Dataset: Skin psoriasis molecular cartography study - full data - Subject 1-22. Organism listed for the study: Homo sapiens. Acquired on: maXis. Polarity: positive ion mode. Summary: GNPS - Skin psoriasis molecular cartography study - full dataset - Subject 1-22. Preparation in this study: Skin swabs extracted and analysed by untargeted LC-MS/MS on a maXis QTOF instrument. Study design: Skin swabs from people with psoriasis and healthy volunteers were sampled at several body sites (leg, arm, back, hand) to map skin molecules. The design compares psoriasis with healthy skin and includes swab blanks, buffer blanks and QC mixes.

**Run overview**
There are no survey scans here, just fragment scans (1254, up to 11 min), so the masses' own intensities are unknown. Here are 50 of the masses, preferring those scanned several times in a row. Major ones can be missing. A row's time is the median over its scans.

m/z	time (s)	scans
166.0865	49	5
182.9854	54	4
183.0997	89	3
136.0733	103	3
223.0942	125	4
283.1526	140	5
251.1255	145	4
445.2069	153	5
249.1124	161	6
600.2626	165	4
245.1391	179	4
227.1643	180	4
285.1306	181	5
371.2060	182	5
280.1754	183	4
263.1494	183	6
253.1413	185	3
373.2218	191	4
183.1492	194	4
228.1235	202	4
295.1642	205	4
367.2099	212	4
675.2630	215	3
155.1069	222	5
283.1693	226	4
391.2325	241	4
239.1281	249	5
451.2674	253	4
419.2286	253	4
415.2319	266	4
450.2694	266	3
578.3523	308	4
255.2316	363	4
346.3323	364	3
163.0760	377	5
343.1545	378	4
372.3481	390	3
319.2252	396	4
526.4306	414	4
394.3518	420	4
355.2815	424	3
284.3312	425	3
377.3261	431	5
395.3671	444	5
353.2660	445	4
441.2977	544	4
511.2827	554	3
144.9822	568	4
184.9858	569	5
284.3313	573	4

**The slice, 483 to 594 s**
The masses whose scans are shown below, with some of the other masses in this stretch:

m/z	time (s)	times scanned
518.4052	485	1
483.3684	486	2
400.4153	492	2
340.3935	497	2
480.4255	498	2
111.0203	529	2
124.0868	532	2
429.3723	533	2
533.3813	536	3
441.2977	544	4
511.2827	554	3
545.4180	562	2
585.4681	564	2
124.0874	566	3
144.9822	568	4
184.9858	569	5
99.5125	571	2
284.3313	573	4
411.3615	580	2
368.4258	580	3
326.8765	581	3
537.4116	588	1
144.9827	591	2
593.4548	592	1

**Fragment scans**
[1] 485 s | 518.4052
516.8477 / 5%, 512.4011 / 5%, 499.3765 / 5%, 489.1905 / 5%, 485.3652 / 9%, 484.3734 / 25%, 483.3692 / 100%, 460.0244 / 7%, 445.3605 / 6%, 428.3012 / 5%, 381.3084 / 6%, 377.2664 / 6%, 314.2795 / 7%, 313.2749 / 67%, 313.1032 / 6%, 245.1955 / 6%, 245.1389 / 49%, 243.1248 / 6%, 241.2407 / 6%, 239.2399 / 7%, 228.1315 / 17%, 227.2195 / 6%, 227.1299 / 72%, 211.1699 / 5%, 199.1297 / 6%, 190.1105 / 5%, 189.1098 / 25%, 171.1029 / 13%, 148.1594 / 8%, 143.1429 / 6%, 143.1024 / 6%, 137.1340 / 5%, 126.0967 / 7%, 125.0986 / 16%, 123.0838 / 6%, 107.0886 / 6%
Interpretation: The ion is C28H56NO7+. Estimated probability 1.00. Class: Glycerolipids.
Annotated peaks:
143.1429: C9H19O+
171.1029: C12H13N+•
211.1699: C13H23O2+
227.1299: C15H17NO+•
245.1389: C12H21O5+
313.2749: C19H37O3+
483.3692: C28H51O6+ loss of H2O + NH3

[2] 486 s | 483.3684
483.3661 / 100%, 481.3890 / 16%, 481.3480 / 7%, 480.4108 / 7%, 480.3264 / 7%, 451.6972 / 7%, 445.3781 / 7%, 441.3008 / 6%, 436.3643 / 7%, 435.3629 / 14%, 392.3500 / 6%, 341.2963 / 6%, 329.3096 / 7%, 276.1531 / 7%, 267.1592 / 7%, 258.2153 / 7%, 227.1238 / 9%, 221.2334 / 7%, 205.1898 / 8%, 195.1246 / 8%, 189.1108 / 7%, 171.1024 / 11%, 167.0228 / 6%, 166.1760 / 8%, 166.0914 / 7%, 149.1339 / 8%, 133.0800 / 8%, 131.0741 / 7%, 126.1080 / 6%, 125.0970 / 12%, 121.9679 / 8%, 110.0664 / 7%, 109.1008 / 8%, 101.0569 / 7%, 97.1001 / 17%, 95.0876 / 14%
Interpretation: Tentative composition C28H51O6+. May be an in-source fragment.

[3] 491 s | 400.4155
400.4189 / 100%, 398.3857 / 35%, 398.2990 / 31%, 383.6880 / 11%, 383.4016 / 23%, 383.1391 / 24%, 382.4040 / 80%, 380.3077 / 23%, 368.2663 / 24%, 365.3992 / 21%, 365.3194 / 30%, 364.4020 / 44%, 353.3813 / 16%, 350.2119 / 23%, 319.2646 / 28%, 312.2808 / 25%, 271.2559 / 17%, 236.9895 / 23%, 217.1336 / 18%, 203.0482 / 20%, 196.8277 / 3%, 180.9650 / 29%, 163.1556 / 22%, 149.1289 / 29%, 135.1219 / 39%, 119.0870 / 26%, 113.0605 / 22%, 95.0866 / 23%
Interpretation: Losses from the precursor: H2O to 382.4040. Low-mass fragments fit 163.1556 C6H19N4O+, 113.0605 C6H9O2+, 95.0866 C7H11+.

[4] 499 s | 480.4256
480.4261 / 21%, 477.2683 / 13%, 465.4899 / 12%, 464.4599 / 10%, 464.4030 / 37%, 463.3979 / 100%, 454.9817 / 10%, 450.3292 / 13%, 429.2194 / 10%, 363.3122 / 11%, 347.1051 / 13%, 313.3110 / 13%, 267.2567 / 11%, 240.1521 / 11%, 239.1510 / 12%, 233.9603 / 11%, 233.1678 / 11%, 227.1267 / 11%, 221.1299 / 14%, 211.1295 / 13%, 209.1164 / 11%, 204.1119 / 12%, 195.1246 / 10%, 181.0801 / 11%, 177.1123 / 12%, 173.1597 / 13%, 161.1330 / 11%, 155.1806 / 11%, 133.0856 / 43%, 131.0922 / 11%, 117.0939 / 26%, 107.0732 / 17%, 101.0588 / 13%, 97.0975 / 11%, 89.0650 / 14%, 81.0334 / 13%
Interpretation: The ion is C26H58NO6+. This scan alone may not settle the call.

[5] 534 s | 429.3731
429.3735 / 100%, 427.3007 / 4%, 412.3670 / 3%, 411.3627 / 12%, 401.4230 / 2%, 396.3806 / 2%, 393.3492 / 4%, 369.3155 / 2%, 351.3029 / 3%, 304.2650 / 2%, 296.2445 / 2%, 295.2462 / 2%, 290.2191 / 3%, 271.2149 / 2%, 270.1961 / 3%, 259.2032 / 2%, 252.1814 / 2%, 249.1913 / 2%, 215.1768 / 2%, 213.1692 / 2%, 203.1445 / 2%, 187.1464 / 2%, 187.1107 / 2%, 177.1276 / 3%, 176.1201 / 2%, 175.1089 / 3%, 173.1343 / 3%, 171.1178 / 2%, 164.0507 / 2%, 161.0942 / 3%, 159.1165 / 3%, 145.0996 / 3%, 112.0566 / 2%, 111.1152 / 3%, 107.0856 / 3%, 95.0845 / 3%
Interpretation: The ion is C29H49O2+.

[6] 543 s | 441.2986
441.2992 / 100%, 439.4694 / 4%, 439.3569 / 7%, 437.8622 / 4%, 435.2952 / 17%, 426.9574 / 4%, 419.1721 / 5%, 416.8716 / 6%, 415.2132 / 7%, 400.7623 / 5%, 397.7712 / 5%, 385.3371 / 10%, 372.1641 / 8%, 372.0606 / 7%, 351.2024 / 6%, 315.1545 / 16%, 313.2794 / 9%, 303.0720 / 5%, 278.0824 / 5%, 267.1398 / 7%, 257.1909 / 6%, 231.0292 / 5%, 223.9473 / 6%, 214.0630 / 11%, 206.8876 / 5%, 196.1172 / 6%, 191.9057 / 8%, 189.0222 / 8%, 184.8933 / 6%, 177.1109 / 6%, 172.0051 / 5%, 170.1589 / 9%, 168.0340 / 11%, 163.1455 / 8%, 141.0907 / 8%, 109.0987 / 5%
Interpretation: Tentative composition C26H42NaO4+. This ion alone may not settle the call.

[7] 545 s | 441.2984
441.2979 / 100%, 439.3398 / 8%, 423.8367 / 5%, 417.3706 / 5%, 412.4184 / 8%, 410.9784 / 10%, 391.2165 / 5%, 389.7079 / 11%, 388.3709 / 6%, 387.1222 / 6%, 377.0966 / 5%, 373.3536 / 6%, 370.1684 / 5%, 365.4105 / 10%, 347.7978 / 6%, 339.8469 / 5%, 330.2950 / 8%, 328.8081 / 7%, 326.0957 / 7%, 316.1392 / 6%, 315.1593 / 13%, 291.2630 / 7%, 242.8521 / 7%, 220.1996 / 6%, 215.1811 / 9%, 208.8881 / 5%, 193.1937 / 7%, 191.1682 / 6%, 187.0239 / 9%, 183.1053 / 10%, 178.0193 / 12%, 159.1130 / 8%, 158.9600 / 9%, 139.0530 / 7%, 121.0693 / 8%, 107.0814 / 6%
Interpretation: Tentative composition C26H42NaO4+. This ion alone may not settle the call.

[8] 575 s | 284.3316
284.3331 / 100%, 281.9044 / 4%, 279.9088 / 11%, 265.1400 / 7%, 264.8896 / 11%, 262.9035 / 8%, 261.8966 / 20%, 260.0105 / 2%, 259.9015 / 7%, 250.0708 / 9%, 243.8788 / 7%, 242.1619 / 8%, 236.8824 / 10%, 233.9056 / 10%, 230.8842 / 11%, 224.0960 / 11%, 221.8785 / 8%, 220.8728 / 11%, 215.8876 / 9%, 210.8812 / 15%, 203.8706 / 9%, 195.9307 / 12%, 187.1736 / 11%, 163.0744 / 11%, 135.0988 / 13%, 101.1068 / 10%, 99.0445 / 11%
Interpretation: No annotation.

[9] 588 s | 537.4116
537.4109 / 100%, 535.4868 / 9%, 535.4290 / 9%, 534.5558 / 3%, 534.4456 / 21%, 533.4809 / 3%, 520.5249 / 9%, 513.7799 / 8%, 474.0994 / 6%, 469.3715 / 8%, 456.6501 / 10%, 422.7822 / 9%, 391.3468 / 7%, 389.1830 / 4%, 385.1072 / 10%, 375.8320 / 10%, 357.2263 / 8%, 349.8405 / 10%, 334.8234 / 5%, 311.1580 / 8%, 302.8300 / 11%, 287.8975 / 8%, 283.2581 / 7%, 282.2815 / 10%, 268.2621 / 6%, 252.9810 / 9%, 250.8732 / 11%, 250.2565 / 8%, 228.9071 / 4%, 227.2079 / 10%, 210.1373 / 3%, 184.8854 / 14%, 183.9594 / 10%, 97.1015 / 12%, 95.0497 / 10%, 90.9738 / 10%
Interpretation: Low-mass fragments fit 97.1015 C7H13+, 95.0497 C6H7O+.

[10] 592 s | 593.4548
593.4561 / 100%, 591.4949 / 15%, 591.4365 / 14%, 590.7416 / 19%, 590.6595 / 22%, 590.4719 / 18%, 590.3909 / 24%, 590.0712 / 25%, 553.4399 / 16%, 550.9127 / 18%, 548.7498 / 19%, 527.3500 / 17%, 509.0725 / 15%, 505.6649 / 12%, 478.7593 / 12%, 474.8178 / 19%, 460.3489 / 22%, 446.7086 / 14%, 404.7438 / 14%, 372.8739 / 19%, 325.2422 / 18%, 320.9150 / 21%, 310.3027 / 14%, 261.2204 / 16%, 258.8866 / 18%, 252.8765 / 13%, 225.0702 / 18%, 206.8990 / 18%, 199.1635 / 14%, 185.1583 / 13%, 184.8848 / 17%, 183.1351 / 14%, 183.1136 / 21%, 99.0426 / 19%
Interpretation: Tentative composition C37H62NaO4+. This ion alone may not settle the call. Some main peaks are unassigned, so the spectrum may be mixed.

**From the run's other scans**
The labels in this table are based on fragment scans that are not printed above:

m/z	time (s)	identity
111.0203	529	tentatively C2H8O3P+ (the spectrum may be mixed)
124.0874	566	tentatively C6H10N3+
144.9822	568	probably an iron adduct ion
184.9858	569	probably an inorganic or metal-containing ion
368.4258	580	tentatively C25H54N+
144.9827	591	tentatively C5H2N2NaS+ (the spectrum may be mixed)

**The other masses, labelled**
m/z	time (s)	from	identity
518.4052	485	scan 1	C28H56NO7+
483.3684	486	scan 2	tentatively C28H51O6+
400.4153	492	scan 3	unlabelled
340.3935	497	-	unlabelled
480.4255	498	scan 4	probably C26H58NO6+
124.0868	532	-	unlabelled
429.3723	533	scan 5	probably C29H49O2+
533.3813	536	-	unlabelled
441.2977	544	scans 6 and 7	tentatively C26H42NaO4+
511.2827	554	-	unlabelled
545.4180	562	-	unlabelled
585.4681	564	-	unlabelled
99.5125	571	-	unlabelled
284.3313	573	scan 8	unlabelled
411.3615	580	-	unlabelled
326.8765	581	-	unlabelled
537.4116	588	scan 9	unlabelled
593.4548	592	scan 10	tentatively C37H62NaO4+ (the spectrum may be mixed)